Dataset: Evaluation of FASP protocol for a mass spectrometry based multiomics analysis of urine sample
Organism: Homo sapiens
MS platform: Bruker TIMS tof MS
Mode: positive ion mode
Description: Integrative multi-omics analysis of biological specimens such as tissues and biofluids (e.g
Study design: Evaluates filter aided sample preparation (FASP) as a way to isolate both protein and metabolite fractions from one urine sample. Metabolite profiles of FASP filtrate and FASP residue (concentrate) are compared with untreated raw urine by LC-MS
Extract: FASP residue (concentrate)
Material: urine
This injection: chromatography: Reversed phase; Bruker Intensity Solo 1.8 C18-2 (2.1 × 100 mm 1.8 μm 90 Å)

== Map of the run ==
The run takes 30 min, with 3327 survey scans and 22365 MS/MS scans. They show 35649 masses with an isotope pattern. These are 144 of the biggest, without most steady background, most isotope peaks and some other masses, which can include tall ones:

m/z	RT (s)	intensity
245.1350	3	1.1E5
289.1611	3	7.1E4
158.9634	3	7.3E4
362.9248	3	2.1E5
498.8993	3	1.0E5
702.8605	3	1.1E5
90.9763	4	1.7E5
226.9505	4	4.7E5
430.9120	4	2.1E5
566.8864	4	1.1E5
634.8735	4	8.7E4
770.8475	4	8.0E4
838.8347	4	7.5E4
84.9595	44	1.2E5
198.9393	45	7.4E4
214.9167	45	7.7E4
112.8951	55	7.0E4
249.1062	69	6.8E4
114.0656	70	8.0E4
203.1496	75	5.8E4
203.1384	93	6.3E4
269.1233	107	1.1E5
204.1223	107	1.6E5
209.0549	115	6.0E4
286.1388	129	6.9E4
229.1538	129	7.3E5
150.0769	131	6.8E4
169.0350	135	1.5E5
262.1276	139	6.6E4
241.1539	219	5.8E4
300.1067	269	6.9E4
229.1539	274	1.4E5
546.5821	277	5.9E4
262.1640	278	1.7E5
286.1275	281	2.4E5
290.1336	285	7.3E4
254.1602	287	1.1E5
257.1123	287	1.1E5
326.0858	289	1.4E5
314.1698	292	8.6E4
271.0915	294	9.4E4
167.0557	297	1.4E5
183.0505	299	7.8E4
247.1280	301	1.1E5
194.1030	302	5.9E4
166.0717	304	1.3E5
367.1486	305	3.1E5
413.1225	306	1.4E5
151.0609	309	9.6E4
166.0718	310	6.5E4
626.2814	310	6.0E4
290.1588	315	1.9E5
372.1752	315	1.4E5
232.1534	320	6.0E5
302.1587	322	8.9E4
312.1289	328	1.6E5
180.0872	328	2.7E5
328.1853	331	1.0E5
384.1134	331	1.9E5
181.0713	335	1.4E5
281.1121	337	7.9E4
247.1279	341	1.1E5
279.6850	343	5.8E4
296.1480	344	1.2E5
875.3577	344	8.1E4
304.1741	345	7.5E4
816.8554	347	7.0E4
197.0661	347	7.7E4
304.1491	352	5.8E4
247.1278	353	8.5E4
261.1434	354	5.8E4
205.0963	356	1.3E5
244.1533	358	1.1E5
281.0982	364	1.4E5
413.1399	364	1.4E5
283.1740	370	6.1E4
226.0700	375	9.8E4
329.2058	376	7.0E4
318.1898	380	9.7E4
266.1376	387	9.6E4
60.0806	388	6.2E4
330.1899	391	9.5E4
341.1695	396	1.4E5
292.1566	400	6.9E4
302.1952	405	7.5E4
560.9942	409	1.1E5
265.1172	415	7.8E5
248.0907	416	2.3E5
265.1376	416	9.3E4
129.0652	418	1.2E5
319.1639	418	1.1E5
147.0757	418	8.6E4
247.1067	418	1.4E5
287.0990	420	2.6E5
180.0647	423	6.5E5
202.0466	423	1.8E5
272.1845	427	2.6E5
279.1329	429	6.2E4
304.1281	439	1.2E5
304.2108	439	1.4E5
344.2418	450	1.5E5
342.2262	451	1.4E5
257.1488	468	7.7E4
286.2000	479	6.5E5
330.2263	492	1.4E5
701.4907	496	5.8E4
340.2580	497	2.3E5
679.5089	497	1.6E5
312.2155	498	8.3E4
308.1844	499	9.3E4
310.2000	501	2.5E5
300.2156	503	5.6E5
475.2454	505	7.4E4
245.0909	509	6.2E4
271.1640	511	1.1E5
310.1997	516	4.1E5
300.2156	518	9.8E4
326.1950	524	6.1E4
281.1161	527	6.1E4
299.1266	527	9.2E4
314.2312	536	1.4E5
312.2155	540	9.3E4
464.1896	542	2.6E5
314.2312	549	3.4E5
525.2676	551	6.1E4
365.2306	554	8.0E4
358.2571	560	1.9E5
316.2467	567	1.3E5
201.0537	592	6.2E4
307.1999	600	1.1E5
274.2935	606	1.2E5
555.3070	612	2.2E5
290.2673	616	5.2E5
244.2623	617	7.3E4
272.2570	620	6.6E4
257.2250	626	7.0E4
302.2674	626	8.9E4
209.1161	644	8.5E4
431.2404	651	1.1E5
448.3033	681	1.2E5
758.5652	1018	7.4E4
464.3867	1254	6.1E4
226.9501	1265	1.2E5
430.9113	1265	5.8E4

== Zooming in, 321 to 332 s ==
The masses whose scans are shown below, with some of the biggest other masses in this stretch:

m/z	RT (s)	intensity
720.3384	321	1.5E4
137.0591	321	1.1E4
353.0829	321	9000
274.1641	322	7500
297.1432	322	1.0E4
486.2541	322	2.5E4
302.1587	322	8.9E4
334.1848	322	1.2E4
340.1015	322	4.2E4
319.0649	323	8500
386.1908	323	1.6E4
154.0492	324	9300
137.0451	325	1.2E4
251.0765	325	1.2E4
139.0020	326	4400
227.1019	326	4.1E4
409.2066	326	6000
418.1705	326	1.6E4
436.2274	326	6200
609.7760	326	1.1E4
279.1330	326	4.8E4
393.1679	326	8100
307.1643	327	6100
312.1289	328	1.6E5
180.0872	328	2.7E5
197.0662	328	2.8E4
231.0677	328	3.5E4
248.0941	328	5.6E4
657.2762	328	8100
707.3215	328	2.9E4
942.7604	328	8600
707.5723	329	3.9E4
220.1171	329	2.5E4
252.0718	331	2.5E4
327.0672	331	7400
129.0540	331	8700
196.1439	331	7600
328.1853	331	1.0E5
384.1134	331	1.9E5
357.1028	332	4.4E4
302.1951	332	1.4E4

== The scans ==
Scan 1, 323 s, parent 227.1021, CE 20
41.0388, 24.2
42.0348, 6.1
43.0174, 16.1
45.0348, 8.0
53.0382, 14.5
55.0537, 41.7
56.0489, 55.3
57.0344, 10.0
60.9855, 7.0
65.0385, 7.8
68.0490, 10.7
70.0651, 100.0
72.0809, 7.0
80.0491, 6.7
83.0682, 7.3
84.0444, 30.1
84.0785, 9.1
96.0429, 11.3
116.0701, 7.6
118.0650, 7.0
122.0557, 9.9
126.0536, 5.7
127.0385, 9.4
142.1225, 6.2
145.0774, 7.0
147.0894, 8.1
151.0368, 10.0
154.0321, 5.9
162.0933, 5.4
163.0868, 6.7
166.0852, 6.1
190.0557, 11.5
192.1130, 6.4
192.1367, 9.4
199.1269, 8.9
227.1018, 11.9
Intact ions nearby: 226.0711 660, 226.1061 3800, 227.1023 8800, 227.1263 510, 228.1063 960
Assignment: Ion formula probably C10H15N2O4+. (p = 0.59).
Fragment ions: 227.1018: precursor | 166.0852: C9H12NO2+ loss of CH3NO2 | 163.0868: C9H11N2O+ loss of CH2O2 + H2O | 127.0385: C6H7O3+ | 126.0536: C6H8NO2+ | 118.0650: C8H8N+ | 116.0701: C5H10NO2+ | 84.0444: C4H6NO+ | 80.0491: C5H6N+ | 72.0809: C4H10N+ | 70.0651: C4H8N+ | 68.0490: C4H6N+ | 65.0385: C5H5+ | 56.0489: C3H6N+ | 55.0537: C4H7+ | 53.0382: C4H5+ | 43.0174: C2H3O+ | 41.0388: C3H5+

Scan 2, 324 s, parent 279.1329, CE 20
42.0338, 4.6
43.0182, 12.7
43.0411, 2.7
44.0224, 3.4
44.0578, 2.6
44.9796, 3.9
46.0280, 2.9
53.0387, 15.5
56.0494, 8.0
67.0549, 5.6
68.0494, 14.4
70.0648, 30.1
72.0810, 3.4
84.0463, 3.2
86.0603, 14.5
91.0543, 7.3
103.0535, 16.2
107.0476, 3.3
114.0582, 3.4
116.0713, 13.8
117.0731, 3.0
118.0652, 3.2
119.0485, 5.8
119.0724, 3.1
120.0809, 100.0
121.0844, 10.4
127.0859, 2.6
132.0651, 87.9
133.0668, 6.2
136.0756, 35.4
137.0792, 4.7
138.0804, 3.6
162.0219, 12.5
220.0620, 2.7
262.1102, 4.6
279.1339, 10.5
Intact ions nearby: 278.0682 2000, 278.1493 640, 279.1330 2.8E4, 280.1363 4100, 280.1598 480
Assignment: [M+H]+ of C14H18N2O4; a weak lead is tyrosyl-proline, NC(Cc1ccc(O)cc1)C(=O)N1CCCC1C(=O)O or something close to it. (p = 0.66).
Fragment ions: 279.1339: precursor | 136.0756: C8H10NO+ | 132.0651: C5H10NO3+ | 120.0809: C8H10N+ | 119.0485: C8H7O+ | 103.0535: C8H7+ | 91.0543: C7H7+ | 86.0603: C4H8NO+ | 70.0648: C4H8N+ | 68.0494: C4H6N+ | 67.0549: C5H7+ | 56.0494: C3H6N+ | 53.0387: C4H5+ | 43.0182: C2H3O+ | 42.0338: C2H4N+
Chance of each structure for C14H18N2O4 [M+H]+: tyrosyl-proline, NC(Cc1ccc(O)cc1)C(=O)N1CCCC1C(=O)O 0.30 | NC(Cc1ccccc1)C(=O)N1CC(O)CC1C(=O)O 0.12 | none of these 0.58

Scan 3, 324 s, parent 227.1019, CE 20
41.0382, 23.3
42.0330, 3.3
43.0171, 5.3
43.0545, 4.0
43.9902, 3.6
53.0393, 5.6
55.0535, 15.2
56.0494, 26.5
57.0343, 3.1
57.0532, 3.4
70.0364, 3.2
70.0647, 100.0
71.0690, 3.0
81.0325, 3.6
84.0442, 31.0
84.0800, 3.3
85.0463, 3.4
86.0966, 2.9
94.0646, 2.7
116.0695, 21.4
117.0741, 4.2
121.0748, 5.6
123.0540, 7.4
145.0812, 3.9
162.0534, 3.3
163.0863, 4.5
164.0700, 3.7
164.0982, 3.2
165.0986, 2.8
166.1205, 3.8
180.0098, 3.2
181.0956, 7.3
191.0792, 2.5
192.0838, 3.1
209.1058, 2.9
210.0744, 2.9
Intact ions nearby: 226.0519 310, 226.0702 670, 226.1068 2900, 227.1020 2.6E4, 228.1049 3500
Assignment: Ion C10H15N2O4+, likely [M+H]+ of C10H14N2O4; structure open. (p = 0.92).
Fragment ions: 181.0956: C9H13N2O2+ loss of CH2O2 | 163.0863: C9H11N2O+ loss of CH2O2 + H2O | 123.0540: C6H7N2O+ | 121.0748: C7H9N2+ | 116.0695: C5H10NO2+ | 84.0442: C4H6NO+ | 70.0647: C4H8N+ | 56.0494: C3H6N+ | 55.0535: C4H7+ | 53.0393: C4H5+ | 43.0545: C3H7+ | 43.0171: C2H3O+ | 41.0382: C3H5+

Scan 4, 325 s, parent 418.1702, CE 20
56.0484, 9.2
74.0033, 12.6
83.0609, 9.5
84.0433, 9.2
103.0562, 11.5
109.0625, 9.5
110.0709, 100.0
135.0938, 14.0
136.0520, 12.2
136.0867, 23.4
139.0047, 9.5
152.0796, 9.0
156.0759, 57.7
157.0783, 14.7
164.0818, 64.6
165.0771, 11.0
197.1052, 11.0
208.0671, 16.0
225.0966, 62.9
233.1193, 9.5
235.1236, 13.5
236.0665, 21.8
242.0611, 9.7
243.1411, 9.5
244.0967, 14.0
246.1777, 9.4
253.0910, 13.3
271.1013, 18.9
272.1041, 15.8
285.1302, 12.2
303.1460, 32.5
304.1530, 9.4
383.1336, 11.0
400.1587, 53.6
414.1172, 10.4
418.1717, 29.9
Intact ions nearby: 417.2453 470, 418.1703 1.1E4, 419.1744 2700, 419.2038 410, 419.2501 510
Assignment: [M+H]+ of C19H23N5O6; a weak lead is NC(CC(=O)O)C(=O)NC(Cc1cnc[nH]1)C(=O)NC(Cc1ccccc1)C(=O)O or something close to it. (p = 0.51).
Fragment ions: 418.1717: precursor | 400.1587: C19H22N5O5+ loss of H2O | 383.1336: C19H19N4O5+ loss of H2O + NH3 | 304.1530: C17H22NO4+ | 285.1302: C12H19N3O5+• | 244.0967: C14H14NO3+ | 236.0665: C10H10N3O4+ | 225.0966: C9H13N4O3+ | 165.0771: C7H9N4O+ | 164.0818: C8H10N3O+ | 156.0759: C6H10N3O2+ | 136.0867: C7H10N3+ | 136.0520: C8H8O2+• | 110.0709: C5H8N3+ | 84.0433: C4H6NO+ | 83.0609: C4H7N2+ | 56.0484: C3H6N+
Chance of each structure for C19H23N5O6 [M+H]+: NC(CC(=O)O)C(=O)NC(Cc1cnc[nH]1)C(=O)NC(Cc1ccccc1)C(=O)O 0.42 | none of these 0.58

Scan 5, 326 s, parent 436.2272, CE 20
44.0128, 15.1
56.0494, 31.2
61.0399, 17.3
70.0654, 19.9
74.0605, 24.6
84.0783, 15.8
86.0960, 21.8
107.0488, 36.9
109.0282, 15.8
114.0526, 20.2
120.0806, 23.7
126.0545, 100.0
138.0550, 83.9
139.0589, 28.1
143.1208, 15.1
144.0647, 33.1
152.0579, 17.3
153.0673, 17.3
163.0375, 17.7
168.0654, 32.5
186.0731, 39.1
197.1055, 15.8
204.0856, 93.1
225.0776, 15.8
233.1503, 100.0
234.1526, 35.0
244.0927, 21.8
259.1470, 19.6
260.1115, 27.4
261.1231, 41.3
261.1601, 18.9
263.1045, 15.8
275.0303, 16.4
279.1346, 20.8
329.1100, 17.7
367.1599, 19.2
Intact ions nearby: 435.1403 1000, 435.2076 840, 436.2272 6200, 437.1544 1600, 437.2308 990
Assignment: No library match. No confident formula. Fragments with one fitting formula: 168.0654 C8H10NO3+, 144.0647 C6H10NO3+, 138.0550 C7H8NO2+, 126.0545 C6H8NO2+, 120.0806 C8H10N+, 109.0282 C6H5O2+, 107.0488 C7H7O+, 86.0960 C5H12N+, 70.0654 C4H8N+, 56.0494 C3H6N+.

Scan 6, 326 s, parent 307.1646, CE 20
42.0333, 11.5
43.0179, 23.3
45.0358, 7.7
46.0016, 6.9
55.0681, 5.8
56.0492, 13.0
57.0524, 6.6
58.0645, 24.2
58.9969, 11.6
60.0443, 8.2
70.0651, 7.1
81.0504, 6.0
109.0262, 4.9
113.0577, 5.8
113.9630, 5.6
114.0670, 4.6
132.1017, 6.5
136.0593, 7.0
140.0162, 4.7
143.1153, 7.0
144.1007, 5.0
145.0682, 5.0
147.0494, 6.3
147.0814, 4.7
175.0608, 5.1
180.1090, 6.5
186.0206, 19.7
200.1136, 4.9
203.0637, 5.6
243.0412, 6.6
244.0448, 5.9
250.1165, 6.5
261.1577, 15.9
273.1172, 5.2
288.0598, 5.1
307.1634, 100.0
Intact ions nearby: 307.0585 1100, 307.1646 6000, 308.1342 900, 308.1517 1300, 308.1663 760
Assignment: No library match. No confident formula. Fragments with one fitting formula: 132.1017 C6H14NO2+, 70.0651 C4H8N+, 60.0443 C2H6NO+, 58.0645 C3H8N+, 56.0492 C3H6N+, 43.0179 C2H3O+, 42.0333 C2H4N+.

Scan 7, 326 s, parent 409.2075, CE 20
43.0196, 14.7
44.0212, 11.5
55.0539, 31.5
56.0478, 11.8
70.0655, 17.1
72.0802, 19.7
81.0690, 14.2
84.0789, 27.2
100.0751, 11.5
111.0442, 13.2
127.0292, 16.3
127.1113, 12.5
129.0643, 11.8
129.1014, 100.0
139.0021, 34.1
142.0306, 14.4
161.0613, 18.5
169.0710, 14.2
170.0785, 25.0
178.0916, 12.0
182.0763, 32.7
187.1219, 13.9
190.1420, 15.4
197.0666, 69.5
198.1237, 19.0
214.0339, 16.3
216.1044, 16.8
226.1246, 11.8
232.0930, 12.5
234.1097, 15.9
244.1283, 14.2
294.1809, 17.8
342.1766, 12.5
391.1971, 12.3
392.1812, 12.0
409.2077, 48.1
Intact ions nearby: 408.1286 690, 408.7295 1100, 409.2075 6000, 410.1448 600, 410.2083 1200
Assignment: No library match. Ranked ion formulas (unconfirmed): C19H29N4O6+, score 0.15. Precursor loses NH3 to 392.1812, H2O to 391.1971. Fragments with one fitting formula: 129.1014 C6H13N2O+, 127.1113 C8H15O+, 111.0442 C6H7O2+, 100.0751 C5H10NO+, 81.0690 C6H9+, 72.0802 C4H10N+, 55.0539 C4H7+.

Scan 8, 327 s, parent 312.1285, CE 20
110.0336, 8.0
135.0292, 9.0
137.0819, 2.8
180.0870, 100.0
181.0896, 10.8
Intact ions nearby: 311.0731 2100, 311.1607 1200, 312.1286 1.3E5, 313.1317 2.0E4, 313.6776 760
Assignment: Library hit: N2,N2-Dimethylguanosine; C12H17N5O5; [M+H]+; CN(C)c1nc(=O)c2ncn(C3OC(CO)C(O)C3O)c2[nH]1.
Fragment ions: 180.0870: C7H10N5O+ (piece *n1cnc2c(=O)nc(N(C)C)[nH]c21) | 137.0819: C6H9N4+ | 110.0336: C4H4N3O+

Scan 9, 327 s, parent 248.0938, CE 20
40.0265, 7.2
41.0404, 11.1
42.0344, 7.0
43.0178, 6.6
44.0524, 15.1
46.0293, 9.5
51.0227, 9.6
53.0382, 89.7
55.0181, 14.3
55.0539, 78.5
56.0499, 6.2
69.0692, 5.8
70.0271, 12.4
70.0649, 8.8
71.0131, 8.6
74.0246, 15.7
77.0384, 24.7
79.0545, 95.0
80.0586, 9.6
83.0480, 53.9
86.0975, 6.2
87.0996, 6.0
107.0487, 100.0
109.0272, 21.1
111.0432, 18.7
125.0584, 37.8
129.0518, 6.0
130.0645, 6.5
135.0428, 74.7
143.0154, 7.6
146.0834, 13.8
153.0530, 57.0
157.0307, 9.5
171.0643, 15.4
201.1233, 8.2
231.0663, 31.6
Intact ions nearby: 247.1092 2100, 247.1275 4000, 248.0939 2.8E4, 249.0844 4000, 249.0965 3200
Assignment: Ion formula probably C10H18NO4S+. (p = 0.61).
Fragment ions: 171.0643: C8H11O4+ loss of C2H7NS | 157.0307: C7H9O2S+ loss of C3H9NO2 | 143.0154: C6H7O2S+ | 135.0428: C8H7O2+ | 130.0645: C9H8N+ | 125.0584: C7H9O2+ | 111.0432: C6H7O2+ | 109.0272: C6H5O2+ | 107.0487: C7H7O+ | 83.0480: C5H7O+ | 79.0545: C6H7+ | 77.0384: C6H5+ | 71.0131: C3H3O2+ | 70.0649: C4H8N+ | 69.0692: C5H9+ | 56.0499: C3H6N+ | 55.0539: C4H7+ | 55.0181: C3H3O+ | 53.0382: C4H5+ | 51.0227: C4H3+ | 46.0293: CH4NO+ | 43.0178: C2H3O+ | 42.0344: C2H4N+

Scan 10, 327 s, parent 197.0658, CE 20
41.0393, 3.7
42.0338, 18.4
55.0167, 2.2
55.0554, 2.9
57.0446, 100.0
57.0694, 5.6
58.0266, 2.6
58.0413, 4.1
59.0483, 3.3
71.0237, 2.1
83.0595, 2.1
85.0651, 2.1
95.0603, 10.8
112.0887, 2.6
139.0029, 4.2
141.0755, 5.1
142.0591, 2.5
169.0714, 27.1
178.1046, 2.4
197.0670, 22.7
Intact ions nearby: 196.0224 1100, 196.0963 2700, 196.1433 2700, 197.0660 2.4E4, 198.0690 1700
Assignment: The ion is C7H9N4O3+. (p = 1.00).
Fragment ions: 197.0670: precursor | 169.0714: C6H9N4O2+ loss of CO | 95.0603: C5H7N2+ | 57.0694: C4H9+ | 57.0446: C2H5N2+ | 42.0338: C2H4N+

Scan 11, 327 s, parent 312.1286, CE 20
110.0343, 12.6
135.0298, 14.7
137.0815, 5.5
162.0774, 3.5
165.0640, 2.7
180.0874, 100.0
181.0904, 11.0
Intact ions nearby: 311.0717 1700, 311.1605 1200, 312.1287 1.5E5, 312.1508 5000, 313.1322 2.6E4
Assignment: Putatively N2,N2-Dimethylguanosine (C12H17N5O5, [M+H]+): OC1C(O)C(CO)OC1n1cnc2c(=O)nc(N(C)C)[nH]c21.
Fragment ions: 180.0874: C7H10N5O+ (piece *n1cnc2c(=O)nc(N(C)C)[nH]c21) | 162.0774: C7H8N5+ | 137.0815: C6H9N4+ | 135.0298: C5H3N4O+ | 110.0343: C4H4N3O+

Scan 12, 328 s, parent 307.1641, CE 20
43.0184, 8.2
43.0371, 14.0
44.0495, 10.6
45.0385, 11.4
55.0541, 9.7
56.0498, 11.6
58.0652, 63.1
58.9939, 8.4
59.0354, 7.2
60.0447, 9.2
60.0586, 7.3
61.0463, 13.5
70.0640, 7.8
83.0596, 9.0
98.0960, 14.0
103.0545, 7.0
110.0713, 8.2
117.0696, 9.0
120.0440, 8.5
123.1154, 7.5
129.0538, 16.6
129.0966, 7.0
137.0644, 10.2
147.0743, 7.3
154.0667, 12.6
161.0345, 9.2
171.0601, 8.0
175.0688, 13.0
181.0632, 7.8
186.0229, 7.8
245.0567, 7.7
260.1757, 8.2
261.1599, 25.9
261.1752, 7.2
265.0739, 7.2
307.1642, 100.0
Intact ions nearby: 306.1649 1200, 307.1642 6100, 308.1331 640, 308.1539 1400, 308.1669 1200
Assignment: Ion formula probably C16H23N2O4+. (p = 0.57).
Fragment ions: 307.1642: precursor | 181.0632: C13H9O+ | 161.0345: C8H5N2O2+ | 129.0538: C6H9O3+ | 123.1154: C9H15+ | 120.0440: C7H6NO+ | 117.0696: C9H9+ | 103.0545: C8H7+ | 98.0960: C6H12N+ | 83.0596: C4H7N2+ | 70.0640: C4H8N+ | 60.0447: C2H6NO+ | 58.0652: C3H8N+ | 56.0498: C3H6N+ | 55.0541: C4H7+ | 44.0495: C2H6N+ | 43.0184: C2H3O+

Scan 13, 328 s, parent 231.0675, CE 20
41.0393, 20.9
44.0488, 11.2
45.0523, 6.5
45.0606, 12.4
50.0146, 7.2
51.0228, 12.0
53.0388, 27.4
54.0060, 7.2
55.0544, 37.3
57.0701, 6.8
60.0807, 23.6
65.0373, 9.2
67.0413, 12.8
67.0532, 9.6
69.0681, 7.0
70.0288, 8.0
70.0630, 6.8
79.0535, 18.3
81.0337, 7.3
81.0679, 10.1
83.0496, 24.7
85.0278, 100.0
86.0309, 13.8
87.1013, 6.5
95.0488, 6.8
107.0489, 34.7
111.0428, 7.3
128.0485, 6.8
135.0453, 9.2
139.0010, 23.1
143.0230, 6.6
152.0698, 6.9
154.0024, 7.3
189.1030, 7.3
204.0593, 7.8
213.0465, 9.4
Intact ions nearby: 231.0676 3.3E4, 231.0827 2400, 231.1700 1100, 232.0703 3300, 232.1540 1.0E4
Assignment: Ion formula probably C10H15O4S+. (p = 0.80).
Fragment ions: 111.0428: C6H7O2+ | 107.0489: C7H7O+ | 95.0488: C6H7O+ | 85.0278: C4H5O2+ | 83.0496: C5H7O+ | 81.0337: C5H5O+ | 79.0535: C6H7+ | 67.0532: C5H7+ | 57.0701: C4H9+ | 55.0544: C4H7+ | 53.0388: C4H5+ | 51.0228: C4H3+ | 41.0393: C3H5+

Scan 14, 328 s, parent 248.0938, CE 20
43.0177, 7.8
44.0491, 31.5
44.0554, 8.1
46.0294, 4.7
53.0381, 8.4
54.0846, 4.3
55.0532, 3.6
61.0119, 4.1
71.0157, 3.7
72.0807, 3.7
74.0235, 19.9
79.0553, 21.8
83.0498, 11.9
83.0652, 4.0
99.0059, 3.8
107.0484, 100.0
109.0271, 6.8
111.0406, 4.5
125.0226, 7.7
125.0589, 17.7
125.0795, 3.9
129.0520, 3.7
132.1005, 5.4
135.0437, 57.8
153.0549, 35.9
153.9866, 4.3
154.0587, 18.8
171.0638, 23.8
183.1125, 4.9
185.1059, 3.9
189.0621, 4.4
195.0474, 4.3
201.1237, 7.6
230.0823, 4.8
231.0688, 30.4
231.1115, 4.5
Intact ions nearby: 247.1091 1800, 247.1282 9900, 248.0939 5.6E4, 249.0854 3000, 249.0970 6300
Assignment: Ion formula probably C10H18NO4S+. Another ion of the same compound would help confirm this. (p = 0.78).
Fragment ions: 195.0474: C10H11O2S+ loss of 2 H2O + NH3 | 171.0638: C8H11O4+ loss of C2H7NS | 153.0549: C8H9O3+ | 135.0437: C8H7O2+ | 132.1005: C6H14NO2+ | 125.0589: C7H9O2+ | 125.0226: C6H5O3+ | 109.0271: C6H5O2+ | 107.0484: C7H7O+ | 74.0235: C2H4NO2+ | 53.0381: C4H5+ | 46.0294: CH4NO+ | 44.0491: C2H6N+ | 43.0177: C2H3O+

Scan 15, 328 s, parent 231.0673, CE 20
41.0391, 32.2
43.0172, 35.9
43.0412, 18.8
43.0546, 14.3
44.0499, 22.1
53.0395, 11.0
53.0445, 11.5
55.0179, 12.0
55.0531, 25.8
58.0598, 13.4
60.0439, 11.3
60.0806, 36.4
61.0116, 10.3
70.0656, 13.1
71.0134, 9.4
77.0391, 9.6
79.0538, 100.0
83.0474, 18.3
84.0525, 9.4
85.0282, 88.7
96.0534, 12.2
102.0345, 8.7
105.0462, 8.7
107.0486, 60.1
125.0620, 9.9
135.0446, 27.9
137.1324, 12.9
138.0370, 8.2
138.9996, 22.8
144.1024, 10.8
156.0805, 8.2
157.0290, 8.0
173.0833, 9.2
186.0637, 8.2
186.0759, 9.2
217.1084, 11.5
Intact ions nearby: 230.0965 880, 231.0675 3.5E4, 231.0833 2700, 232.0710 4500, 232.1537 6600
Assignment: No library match. No confident formula. Fragments with one fitting formula: 156.0805 C11H10N+, 107.0486 C7H7O+, 85.0282 C4H5O2+, 79.0538 C6H7+, 55.0179 C3H3O+, 43.0546 C3H7+, 43.0172 C2H3O+.

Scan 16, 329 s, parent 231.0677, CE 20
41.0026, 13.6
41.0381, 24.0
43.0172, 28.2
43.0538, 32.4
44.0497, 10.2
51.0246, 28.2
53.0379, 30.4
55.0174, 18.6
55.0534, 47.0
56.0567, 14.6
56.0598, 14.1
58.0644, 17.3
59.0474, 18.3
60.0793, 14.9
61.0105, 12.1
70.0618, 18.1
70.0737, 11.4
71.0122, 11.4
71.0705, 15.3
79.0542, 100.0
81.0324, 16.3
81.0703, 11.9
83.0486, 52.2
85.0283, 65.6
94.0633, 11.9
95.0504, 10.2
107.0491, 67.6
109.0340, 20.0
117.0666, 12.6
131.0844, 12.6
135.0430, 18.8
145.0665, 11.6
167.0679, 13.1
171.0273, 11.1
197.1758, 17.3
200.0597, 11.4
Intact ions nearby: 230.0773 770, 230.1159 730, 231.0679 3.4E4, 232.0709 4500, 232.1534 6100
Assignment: Ion formula probably C10H15O4S+. (p = 0.56).
Fragment ions: 135.0430: C8H7O2+ | 131.0844: C10H11+ | 107.0491: C7H7O+ | 85.0283: C4H5O2+ | 83.0486: C5H7O+ | 81.0703: C6H9+ | 81.0324: C5H5O+ | 79.0542: C6H7+ | 71.0122: C3H3O2+ | 61.0105: C2H5S+ | 55.0534: C4H7+ | 55.0174: C3H3O+ | 53.0379: C4H5+ | 43.0538: C3H7+ | 43.0172: C2H3O+ | 41.0381: C3H5+ | 41.0026: C2HO+

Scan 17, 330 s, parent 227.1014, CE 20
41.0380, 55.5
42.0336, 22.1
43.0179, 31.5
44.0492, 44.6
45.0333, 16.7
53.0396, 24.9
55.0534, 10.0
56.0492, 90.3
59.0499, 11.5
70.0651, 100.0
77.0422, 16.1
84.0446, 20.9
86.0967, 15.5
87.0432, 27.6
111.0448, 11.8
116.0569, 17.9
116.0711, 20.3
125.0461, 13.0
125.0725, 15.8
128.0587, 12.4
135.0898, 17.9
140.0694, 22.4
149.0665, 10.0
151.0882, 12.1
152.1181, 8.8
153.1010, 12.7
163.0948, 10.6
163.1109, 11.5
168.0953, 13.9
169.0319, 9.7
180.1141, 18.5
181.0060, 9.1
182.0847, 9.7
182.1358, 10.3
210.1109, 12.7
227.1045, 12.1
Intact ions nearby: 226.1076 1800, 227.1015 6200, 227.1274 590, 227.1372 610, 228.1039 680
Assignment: Ion formula probably C10H15N2O4+. (p = 0.74).
Fragment ions: 227.1045: precursor | 153.1010: C8H13N2O+ loss of C2H2O3 | 140.0694: C7H10NO2+ loss of C3H5NO2 | 125.0461: C6H7NO2+• | 116.0711: C5H10NO2+ | 87.0432: C4H7O2+ | 86.0967: C5H12N+ | 84.0446: C4H6NO+ | 70.0651: C4H8N+ | 56.0492: C3H6N+ | 55.0534: C4H7+ | 45.0333: C2H5O+ | 44.0492: C2H6N+ | 43.0179: C2H3O+ | 42.0336: C2H4N+ | 41.0380: C3H5+

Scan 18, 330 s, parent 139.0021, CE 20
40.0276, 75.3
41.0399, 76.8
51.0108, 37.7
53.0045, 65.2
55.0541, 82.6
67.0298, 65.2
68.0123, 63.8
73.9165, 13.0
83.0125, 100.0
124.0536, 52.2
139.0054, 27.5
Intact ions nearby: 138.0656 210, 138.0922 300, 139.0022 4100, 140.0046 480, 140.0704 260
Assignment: Ion formula probably C6H3O4+. Possibly formed in the source. Some main peaks are unassigned, so the spectrum may be mixed.

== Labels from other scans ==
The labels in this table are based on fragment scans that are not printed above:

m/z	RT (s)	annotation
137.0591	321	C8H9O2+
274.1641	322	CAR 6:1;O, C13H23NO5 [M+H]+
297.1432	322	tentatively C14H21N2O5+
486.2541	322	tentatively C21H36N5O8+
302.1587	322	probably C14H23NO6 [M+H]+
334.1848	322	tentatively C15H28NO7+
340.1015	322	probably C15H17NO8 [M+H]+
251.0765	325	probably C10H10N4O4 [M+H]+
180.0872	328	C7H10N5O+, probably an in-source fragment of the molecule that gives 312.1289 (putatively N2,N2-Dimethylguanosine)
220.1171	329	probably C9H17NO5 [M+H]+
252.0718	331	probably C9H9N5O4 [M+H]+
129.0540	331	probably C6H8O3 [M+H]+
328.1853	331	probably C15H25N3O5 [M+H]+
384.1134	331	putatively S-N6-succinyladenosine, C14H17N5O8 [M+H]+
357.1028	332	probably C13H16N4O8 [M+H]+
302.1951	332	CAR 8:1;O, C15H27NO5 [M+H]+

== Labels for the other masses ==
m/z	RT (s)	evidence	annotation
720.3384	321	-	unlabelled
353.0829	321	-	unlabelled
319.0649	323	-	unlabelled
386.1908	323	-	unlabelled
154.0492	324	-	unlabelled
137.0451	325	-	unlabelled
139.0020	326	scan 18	tentatively C6H3O4+ (the spectrum may be mixed)
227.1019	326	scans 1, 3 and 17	probably C10H14N2O4 [M+H]+
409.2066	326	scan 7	unlabelled
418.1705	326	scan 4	tentatively NC(CC(=O)O)C(=O)NC(Cc1cnc[nH]1)C(=O)NC(Cc1ccccc1)C(=O)O or an isomer, C19H23N5O6 [M+H]+
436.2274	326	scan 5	unlabelled
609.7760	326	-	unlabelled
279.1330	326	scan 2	tentatively tyrosyl-proline or an isomer, C14H18N2O4 [M+H]+
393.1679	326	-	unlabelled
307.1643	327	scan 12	tentatively C16H23N2O4+
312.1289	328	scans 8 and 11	putatively N2,N2-Dimethylguanosine, C12H17N5O5 [M+H]+
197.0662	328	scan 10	C7H9N4O3+
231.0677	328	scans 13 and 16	tentatively C10H15O4S+
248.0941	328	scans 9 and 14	tentatively C10H18NO4S+
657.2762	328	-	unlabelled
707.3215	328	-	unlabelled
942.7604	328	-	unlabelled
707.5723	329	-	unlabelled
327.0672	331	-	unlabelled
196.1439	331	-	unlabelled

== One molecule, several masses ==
- At 328 s, 2 masses probably come from one molecule, putatively N2,N2-Dimethylguanosine (C12H17N5O5): 312.1289 [M+H]+ and 180.0872 fragment.